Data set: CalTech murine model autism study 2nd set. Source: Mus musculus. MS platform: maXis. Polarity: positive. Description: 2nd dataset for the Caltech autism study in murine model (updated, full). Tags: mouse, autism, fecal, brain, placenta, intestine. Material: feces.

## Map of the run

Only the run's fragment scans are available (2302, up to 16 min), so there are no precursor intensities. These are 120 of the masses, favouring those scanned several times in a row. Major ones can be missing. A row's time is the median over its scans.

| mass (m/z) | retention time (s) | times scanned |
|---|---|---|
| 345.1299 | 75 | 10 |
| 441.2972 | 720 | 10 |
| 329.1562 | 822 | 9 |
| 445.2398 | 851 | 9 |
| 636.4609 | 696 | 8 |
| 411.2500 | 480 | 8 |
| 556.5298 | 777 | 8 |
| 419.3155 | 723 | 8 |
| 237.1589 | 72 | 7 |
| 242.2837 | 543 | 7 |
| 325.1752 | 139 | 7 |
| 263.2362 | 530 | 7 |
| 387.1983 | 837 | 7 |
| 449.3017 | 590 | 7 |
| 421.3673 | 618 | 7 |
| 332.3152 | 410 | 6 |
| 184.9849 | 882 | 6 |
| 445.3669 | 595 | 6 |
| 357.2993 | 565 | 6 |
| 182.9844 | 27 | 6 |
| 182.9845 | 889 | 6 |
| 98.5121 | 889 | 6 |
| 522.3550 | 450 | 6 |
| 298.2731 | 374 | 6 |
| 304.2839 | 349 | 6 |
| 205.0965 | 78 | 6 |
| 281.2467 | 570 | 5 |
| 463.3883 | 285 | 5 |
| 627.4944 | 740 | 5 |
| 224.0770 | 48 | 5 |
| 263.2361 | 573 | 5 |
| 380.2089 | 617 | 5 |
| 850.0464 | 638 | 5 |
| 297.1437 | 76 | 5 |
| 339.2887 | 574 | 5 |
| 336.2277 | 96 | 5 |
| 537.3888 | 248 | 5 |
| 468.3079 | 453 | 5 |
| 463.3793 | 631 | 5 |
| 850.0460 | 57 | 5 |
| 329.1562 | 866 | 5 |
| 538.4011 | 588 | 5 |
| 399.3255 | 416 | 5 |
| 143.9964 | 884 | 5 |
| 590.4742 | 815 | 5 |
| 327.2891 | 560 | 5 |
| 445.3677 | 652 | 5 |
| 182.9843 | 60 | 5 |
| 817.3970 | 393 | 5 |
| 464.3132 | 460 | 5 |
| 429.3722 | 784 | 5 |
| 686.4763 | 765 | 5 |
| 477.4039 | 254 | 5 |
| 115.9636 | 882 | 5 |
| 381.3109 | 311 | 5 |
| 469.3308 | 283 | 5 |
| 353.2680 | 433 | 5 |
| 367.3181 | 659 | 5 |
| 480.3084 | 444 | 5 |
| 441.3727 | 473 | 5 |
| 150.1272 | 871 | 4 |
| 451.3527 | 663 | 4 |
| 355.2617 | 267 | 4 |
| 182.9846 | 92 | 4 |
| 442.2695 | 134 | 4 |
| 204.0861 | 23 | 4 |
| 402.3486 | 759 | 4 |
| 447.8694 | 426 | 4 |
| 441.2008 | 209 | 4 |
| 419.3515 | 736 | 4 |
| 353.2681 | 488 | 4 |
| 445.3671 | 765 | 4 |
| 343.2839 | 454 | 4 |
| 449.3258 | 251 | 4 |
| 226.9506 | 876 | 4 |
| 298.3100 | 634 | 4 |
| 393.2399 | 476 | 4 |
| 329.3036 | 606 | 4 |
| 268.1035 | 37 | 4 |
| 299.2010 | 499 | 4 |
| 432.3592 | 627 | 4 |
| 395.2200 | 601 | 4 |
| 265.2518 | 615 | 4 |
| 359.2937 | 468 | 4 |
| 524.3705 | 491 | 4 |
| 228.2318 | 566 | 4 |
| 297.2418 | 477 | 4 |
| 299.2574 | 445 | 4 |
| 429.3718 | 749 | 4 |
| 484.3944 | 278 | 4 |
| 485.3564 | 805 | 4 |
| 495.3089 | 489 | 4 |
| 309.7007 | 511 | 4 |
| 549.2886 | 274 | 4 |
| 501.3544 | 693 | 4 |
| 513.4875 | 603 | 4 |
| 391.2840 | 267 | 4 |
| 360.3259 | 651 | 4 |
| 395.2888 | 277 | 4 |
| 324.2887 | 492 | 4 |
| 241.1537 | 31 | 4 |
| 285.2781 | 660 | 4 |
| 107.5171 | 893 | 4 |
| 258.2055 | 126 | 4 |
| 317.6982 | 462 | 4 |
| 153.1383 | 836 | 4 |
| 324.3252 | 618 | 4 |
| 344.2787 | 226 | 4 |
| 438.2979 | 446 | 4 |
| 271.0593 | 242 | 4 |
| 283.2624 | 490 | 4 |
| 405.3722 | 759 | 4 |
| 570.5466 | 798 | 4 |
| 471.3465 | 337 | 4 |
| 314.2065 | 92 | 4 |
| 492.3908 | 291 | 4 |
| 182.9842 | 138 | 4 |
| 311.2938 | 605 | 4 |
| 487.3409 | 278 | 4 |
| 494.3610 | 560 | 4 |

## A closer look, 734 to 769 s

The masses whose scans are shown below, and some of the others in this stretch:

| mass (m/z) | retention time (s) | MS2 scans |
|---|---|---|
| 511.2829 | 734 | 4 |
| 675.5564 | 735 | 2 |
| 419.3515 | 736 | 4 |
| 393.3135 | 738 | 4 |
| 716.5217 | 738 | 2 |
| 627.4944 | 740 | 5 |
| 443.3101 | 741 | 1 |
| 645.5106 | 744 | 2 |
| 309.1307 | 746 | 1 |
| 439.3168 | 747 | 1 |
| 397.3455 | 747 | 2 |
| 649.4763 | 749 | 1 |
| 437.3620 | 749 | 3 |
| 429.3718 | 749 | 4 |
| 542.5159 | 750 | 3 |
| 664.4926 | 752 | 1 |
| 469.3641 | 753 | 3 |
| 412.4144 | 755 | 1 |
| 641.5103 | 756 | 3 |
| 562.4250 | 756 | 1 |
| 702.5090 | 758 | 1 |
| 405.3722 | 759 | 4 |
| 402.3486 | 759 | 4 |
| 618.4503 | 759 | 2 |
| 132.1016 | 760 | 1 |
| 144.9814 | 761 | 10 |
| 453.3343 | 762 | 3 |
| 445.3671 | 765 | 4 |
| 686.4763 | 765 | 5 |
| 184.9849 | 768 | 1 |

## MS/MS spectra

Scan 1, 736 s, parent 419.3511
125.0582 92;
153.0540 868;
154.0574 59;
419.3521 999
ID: Ion C27H47O3+, likely [M+H]+ of C27H46O3; structure open.
Annotated peaks:
125.0582 C7H9O2+
153.0540 C8H9O3+
419.3521 C27H47O3+ (precursor)
Structure candidates for C27H46O3 [M+H]+, most likely first:
CCCCCCCCCCCCCCCCCCCCC1=CC(=O)C=C(OC)C1=O (in silico) 8%
COc1c(O)cc(O)cc1CCC(C)CCCC(C)CCCC(C)CCC=C(C)C 4%
something else 88%

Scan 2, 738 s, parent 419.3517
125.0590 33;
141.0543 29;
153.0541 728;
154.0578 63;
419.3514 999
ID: Ion C27H47O3+, likely [M+H]+ of C27H46O3; structure open.
Annotated peaks:
125.0590 C7H9O2+
141.0543 C7H9O3+
153.0541 C8H9O3+
419.3514 C27H47O3+ (precursor)
Structure candidates for C27H46O3 [M+H]+, most likely first:
CCCCCCCCCCCCCCCCCCCCC1=CC(=O)C=C(OC)C1=O (in silico) 8%
COc1c(O)cc(O)cc1CCC(C)CCCC(C)CCCC(C)CCC=C(C)C 4%
something else 88%

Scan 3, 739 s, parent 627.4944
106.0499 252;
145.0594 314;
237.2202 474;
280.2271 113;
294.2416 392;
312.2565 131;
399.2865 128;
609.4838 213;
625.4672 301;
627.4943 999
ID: Ion formula probably C35H67N2O7+.
Annotated peaks:
106.0499 C3H8NO3+
145.0594 C5H9N2O3+
237.2202 C16H29O+
280.2271 C17H30NO2+
294.2416 C18H32NO2+
312.2565 C21H32N2+•
399.2865 C21H39N2O5+
609.4838 C35H65N2O6+
627.4943 C35H67N2O7+ (precursor)
Structure candidates for C35H66N2O7 [M+H]+, most likely first:
NAGlySer 14:0/16:0, CCCCCCCCCCCCCC(=O)OC(CCCCCCCC)CCCCCCC(=O)NCC(=O)NC(CO)C(=O)O 24%
CCCCCCCCCCCCCCC(=O)OC(CCCCCCC)CCCCCCC(=O)NCC(=O)NC(CO)C(=O)O 6%
something else 70%

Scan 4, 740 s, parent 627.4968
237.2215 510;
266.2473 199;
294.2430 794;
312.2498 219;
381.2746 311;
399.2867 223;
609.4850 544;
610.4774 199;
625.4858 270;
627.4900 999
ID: Ion C35H67N2O7+, likely [M+H]+ of C35H66N2O7; structure open.
Annotated peaks:
237.2215 C16H29O+
266.2473 C17H32NO+
294.2430 C18H32NO2+
312.2498 C18H34NO3+
381.2746 C21H37N2O4+
399.2867 C21H39N2O5+
609.4850 C35H65N2O6+
627.4900 C35H67N2O7+ (precursor)
Structure candidates for C35H66N2O7 [M+H]+, most likely first:
NAGlySer 14:0/16:0, CCCCCCCCCCCCCC(=O)OC(CCCCCCCC)CCCCCCC(=O)NCC(=O)NC(CO)C(=O)O 8%
CCCCCCCCCCCCCC(=O)OC(CCCCCCCCCCCCC)CC(=O)NCC(=O)NC(CO)C(=O)O (in silico) 4%
CC(C)CCCCCCCCCCC(=O)OC(CCCCCCCCCCC(C)C)CC(=O)NCC(=O)NC(CO)C(=O)O (in silico) 4%
something else 84%

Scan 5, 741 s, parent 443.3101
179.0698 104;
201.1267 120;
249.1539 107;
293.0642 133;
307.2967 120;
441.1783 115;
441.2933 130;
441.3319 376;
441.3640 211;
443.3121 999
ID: Not annotated.

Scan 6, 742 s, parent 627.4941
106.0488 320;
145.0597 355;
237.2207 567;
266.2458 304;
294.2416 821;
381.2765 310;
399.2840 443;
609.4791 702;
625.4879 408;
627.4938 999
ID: Ion C35H67N2O7+, likely [M+H]+ of C35H66N2O7; structure open.
Annotated peaks:
106.0488 C3H8NO3+
145.0597 C5H9N2O3+
237.2207 C16H29O+
266.2458 C17H32NO+
294.2416 C18H32NO2+
399.2840 C21H39N2O5+
609.4791 C35H65N2O6+
627.4938 C35H67N2O7+ (precursor)
Structure candidates for C35H66N2O7 [M+H]+, most likely first:
NAGlySer 14:0/16:0, CCCCCCCCCCCCCC(=O)OC(CCCCCCCC)CCCCCCC(=O)NCC(=O)NC(CO)C(=O)O 8%
CCCCCCCCCCCCCC(=O)OC(CCCCCCCCCCCCC)CC(=O)NCC(=O)NC(CO)C(=O)O (in silico) 4%
CC(C)CCCCCCCCCCC(=O)OC(CCCCCCCCCCC(C)C)CC(=O)NCC(=O)NC(CO)C(=O)O (in silico) 4%
something else 84%

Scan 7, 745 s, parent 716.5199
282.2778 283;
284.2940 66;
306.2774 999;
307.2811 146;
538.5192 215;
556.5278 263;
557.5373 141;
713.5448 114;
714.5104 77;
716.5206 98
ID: [M+H]+ of C39H74NO8P; a weak lead is LNAPE 16:0/N-18:2, CCCCCC=CCC=CCCCCCCCC(=O)NCCOP(=O)(O)OCC(O)COC(=O)CCCCCCCCCCCCCCC or something close to it.
Annotated peaks:
282.2778 C18H36NO+
284.2940 C18H38NO+
306.2774 C20H36NO+
538.5192 C34H68NO3+
556.5278 C34H70NO4+
716.5206 C39H75NO8P+ (precursor)
Structure candidates for C39H74NO8P [M+H]+, most likely first:
LNAPE 16:0/N-18:2, CCCCCC=CCC=CCCCCCCCC(=O)NCCOP(=O)(O)OCC(O)COC(=O)CCCCCCCCCCCCCCC 14%
CCCCCC=CCC=CCCCCCCCC(=O)NCCOP(=O)(O)OCC(COCCCCCCCCCCCCCC)OC(C)=O 11%
CCCCCC=CCC=CCCCCCCCC(=O)NCCOP(=O)(O)OCC(COCCCCCCCCCCC(C)C)OC(=O)CC 9%
something else 66%

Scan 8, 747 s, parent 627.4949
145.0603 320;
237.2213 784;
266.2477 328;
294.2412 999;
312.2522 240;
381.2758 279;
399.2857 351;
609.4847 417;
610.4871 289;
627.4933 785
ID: The ion is C35H67N2O7+.
Annotated peaks:
145.0603 C5H9N2O3+
237.2213 C16H29O+
266.2477 C17H32NO+
294.2412 C18H32NO2+
312.2522 C18H34NO3+
381.2758 C21H37N2O4+
399.2857 C21H39N2O5+
609.4847 C35H65N2O6+
610.4871 C35H66N2O6+•
627.4933 C35H67N2O7+ (precursor)

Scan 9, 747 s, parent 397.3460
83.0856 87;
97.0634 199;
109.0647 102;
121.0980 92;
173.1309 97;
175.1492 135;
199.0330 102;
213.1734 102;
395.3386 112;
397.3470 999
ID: Ion formula probably C28H45O+.

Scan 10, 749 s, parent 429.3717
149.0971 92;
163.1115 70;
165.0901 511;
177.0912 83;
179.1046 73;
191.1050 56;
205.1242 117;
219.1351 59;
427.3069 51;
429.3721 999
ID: The ion is C29H49O2+.
Annotated peaks:
163.1115 C11H15O+
165.0901 C10H13O2+
177.0912 C11H13O2+
179.1046 C11H15O2+
191.1050 C12H15O2+
429.3721 C29H49O2+ (precursor)
Structure candidates for C29H48O2 [M+H]+, most likely first:
Cc1c(C)c2c(c(C)c1O)CCC(C)(C=CCC(C)CCCC(C)CCCC(C)C)O2 26%
something else 74%

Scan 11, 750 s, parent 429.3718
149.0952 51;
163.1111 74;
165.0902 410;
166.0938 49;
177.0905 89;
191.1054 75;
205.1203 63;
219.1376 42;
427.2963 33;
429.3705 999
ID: The ion is C29H49O2+.
Annotated peaks:
149.0952 C10H13O+
163.1111 C11H15O+
165.0902 C10H13O2+
177.0905 C11H13O2+
191.1054 C12H15O2+
205.1203 C13H17O2+
219.1376 C14H19O2+
429.3705 C29H49O2+ (precursor)
Structure candidates for C29H48O2 [M+H]+, most likely first:
Cc1c(C)c2c(c(C)c1O)CCC(C)(C=CCC(C)CCCC(C)CCCC(C)C)O2 26%
something else 74%

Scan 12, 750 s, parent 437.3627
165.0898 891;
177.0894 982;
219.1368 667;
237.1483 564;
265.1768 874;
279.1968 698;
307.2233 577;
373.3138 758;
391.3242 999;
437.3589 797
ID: Ion formula probably C27H49O4+.
Annotated peaks:
165.0898 C10H13O2+
177.0894 C11H13O2+
219.1368 C14H19O2+
237.1483 C14H21O3+
265.1768 C16H25O3+
307.2233 C19H31O3+
437.3589 C27H49O4+ (precursor)

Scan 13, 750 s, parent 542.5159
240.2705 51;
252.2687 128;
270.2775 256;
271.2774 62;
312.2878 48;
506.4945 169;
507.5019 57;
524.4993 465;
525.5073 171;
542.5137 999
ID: Ion C33H68NO4+, likely [M+H]+ of C33H67NO4; structure open. Class: Sphingolipids.
Annotated peaks:
252.2687 C17H34N+
270.2775 C17H36NO+
312.2878 C19H38NO2+
506.4945 C33H64NO2+
524.4993 C33H66NO3+
542.5137 C33H68NO4+ (precursor)

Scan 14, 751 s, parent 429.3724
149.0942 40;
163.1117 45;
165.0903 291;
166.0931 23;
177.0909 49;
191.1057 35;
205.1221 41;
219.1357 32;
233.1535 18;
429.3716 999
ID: The ion is C29H49O2+.
Annotated peaks:
163.1117 C11H15O+
165.0903 C10H13O2+
177.0909 C11H13O2+
191.1057 C12H15O2+
205.1221 C13H17O2+
219.1357 C14H19O2+
233.1535 C15H21O2+
429.3716 C29H49O2+ (precursor)
Structure candidates for C29H48O2 [M+H]+, most likely first:
Cc1c(C)c2c(c(C)c1O)CCC(C)(C=CCC(C)CCCC(C)CCCC(C)C)O2 26%
something else 74%

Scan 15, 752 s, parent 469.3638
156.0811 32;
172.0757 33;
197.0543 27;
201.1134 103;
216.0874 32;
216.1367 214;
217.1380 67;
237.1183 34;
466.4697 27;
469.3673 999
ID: Fragments with one fitting formula: 156.0811 C11H10N+.

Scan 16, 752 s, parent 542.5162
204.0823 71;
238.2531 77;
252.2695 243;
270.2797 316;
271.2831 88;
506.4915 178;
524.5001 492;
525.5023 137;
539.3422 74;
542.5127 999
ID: Ion C33H68NO4+, likely [M+H]+ of C33H67NO4; structure open.
Annotated peaks:
238.2531 C16H32N+
252.2695 C17H34N+
270.2797 C17H36NO+
506.4915 C33H64NO2+
524.5001 C33H66NO3+
542.5127 C33H68NO4+ (precursor)

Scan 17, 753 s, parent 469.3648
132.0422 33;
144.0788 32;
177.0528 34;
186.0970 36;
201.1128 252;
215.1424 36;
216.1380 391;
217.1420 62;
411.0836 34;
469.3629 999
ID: Formula candidates: C26H49N2O5+, score 0.37.

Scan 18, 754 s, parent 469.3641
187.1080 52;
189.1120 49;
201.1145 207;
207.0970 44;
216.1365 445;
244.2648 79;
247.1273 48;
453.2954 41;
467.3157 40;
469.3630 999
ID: Formula candidates: C26H49N2O5+, score 0.35.

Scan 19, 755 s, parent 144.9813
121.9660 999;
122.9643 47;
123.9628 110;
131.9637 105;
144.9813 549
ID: Reads as inorganic or metal-containing ion.

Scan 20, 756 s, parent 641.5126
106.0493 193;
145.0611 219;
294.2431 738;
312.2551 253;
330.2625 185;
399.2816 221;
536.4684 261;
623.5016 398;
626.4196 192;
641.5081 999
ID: Ion C36H69N2O7+, likely [M+H]+ of C36H68N2O7; structure open.
Annotated peaks:
106.0493 C3H8NO3+
145.0611 C5H9N2O3+
294.2431 C18H32NO2+
312.2551 C21H32N2+•
330.2625 C18H36NO4+
399.2816 C21H39N2O5+
536.4684 C33H62NO4+
623.5016 C36H67N2O6+
641.5081 C36H69N2O7+ (precursor)
Structure candidates for C36H68N2O7 [M+H]+, most likely first:
Topostin D (D640), CCCCCCCCCCCCCC(CC(=O)NCC(=O)NC(CO)C(=O)O)OC(=O)CCCCCCCCCCCC(C)C 14%
CC(C)CCCCCCCCCCCC(=O)OC(CCCCCCCCCCC(C)C)CC(=O)NCC(=O)NC(CO)C(=O)O 14%
NAGlySer 15:0/16:0, CCCCCCCCCCCCCCC(=O)OC(CCCCCCCC)CCCCCCC(=O)NCC(=O)NC(CO)C(=O)O 4%
something else 68%

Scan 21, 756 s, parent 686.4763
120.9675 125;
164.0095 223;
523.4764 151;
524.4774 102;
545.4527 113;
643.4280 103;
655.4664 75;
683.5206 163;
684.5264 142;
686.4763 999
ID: Ion formula probably C35H70NNaO8P+.

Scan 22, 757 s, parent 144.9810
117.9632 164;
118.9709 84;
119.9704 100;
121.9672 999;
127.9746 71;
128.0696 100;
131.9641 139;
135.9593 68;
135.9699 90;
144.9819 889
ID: Ion formula probably C2H7ClO3P+. This scan alone may not settle the call. Much of the strong signal is not assigned to this ion.

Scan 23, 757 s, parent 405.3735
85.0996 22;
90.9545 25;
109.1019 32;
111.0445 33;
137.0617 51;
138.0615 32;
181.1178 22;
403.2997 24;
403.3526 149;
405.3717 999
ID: Ion formula probably C27H49O2+. This scan alone may not settle the call.

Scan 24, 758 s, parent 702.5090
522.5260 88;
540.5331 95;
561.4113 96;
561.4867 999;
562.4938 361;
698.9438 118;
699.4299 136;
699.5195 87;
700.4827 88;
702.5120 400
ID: Level 3: PE 33:2 | C38H72NO8P | [M+H]+. Sum composition; the individual chains are not resolved.
Annotated peaks:
540.5331 C34H70NO3+
561.4867 C36H65O4+
562.4938 C32H69NO4P+
702.5120 C38H73NO8P+ (precursor)

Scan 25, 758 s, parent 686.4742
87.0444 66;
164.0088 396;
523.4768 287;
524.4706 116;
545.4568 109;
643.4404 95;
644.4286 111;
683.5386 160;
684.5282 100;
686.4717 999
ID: Ion formula probably C35H70NNaO8P+.

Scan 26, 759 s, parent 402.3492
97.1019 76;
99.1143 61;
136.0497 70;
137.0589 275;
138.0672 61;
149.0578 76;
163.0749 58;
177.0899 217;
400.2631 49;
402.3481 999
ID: Formula candidates: C25H44N3O+, score 0.09. Fragments with one fitting formula: 97.1019 C7H13+.

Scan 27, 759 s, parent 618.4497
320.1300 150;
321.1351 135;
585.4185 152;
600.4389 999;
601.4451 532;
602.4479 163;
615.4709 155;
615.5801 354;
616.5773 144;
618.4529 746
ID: Precursor loses H2O to 600.4389.

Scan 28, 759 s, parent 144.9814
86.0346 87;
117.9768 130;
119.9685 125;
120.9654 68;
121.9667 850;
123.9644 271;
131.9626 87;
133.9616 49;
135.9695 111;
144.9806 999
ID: Reads as inorganic or metal-containing ion.

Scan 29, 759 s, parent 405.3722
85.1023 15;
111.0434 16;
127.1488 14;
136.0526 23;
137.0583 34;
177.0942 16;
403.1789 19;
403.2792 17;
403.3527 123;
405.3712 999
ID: Ion formula probably C27H49O2+. This scan alone may not settle the call.

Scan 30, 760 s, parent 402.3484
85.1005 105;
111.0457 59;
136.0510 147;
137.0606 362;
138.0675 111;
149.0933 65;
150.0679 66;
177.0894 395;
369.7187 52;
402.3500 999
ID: Fragments with one fitting formula: 85.1005 C6H13+.

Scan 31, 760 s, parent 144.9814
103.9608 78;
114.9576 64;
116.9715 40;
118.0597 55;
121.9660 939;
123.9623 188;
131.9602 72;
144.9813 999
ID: Reads as inorganic or metal-containing ion.

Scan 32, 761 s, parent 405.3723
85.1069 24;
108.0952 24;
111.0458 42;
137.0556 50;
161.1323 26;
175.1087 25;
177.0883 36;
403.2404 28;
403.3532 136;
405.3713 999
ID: Ion formula probably C27H49O2+. This scan alone may not settle the call.

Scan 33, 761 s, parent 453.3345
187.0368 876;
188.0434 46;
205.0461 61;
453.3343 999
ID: Ion formula probably C28H46NaO3+.
Structure candidates for C28H46O3 [M+Na]+, most likely first:
Cc1c(O)cc2c(c1C=O)OC(C)(CCCC(C)CCCC(C)CCCC(C)C)CC2 11%
Cc1cc(O)c(C=O)c2c1OC(C)(CCCC(C)CCCC(C)CCCC(C)C)CC2 10%
CC(=O)c1c(O)ccc2c1OC(C)(CCCC(C)CCCC(C)CCCC(C)C)CC2 6%
CC(=O)c1cc2c(cc1O)OC(C)(CCCC(C)CCCC(C)CCCC(C)C)CC2 4%
something else 69%

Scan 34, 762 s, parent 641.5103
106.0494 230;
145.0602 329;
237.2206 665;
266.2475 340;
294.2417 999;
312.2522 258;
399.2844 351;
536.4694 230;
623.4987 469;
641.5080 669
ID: Ion C36H69N2O7+, likely [M+H]+ of C36H68N2O7; structure open.
Annotated peaks:
106.0494 C3H8NO3+
145.0602 C5H9N2O3+
237.2206 C16H29O+
266.2475 C17H32NO+
294.2417 C18H32NO2+
312.2522 C18H34NO3+
399.2844 C21H39N2O5+
536.4694 C33H62NO4+
623.4987 C36H67N2O6+
641.5080 C36H69N2O7+ (precursor)
Structure candidates for C36H68N2O7 [M+H]+, most likely first:
Topostin D (D640), CCCCCCCCCCCCCC(CC(=O)NCC(=O)NC(CO)C(=O)O)OC(=O)CCCCCCCCCCCC(C)C 14%
CC(C)CCCCCCCCCCCC(=O)OC(CCCCCCCCCCC(C)C)CC(=O)NCC(=O)NC(CO)C(=O)O 14%
NAGlySer 15:0/16:0, CCCCCCCCCCCCCCC(=O)OC(CCCCCCCC)CCCCCCC(=O)NCC(=O)NC(CO)C(=O)O 4%
something else 68%

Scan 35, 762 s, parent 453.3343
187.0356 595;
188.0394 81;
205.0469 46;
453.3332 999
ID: Ion formula probably C28H46NaO3+.
Annotated peaks:
187.0356 C9H8NaO3+
453.3332 C28H46NaO3+ (precursor)
Structure candidates for C28H46O3 [M+Na]+, most likely first:
Cc1c(O)cc2c(c1C=O)OC(C)(CCCC(C)CCCC(C)CCCC(C)C)CC2 11%
Cc1cc(O)c(C=O)c2c1OC(C)(CCCC(C)CCCC(C)CCCC(C)C)CC2 10%
CC(=O)c1c(O)ccc2c1OC(C)(CCCC(C)CCCC(C)CCCC(C)C)CC2 6%
CC(=O)c1cc2c(cc1O)OC(C)(CCCC(C)CCCC(C)CCCC(C)C)CC2 4%
something else 69%

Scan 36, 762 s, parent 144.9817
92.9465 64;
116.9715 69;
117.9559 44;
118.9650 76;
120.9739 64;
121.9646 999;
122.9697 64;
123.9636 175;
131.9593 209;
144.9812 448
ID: Reads as inorganic or metal-containing ion.

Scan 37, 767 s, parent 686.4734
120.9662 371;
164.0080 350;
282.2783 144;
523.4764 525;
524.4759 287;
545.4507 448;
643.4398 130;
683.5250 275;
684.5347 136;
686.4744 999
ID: Ion formula probably C35H70NNaO8P+.

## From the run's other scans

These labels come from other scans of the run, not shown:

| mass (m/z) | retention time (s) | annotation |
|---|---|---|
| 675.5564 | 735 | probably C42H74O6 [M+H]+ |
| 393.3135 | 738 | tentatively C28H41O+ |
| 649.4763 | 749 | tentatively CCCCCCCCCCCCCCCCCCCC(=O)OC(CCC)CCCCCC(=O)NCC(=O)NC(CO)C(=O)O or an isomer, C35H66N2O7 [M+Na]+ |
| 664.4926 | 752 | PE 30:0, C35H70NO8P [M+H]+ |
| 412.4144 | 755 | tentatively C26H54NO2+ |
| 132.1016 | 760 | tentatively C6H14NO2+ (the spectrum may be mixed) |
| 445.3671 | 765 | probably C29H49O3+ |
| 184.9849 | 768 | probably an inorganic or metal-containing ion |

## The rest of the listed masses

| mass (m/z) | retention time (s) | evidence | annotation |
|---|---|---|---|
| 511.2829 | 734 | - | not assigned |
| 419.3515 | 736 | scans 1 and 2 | probably C27H46O3 [M+H]+ |
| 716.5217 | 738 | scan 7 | tentatively LNAPE 16:0/N-18:2 or an isomer, C39H74NO8P [M+H]+ |
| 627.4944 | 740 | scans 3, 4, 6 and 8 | probably C35H66N2O7 [M+H]+ |
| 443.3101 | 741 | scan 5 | not assigned |
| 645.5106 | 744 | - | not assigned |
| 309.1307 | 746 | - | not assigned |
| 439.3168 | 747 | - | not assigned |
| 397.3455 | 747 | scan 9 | tentatively C28H45O+ |
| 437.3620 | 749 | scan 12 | tentatively C27H49O4+ |
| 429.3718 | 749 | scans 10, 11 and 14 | C29H49O2+ |
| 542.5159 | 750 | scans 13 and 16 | probably C33H67NO4 [M+H]+ |
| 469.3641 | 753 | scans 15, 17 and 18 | not assigned |
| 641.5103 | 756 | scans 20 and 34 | probably C36H68N2O7 [M+H]+ |
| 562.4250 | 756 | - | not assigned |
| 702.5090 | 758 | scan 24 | PE 33:2, C38H72NO8P [M+H]+ |
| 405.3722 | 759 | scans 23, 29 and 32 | tentatively C27H49O2+ |
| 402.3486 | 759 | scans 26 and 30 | not assigned |
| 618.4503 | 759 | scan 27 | not assigned |
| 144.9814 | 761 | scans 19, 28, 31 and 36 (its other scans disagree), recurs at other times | probably an inorganic or metal-containing ion (perhaps background, or a peak's tail) |
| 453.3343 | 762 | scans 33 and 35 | tentatively C28H46NaO3+ |
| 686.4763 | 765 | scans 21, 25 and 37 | tentatively C35H70NNaO8P+ |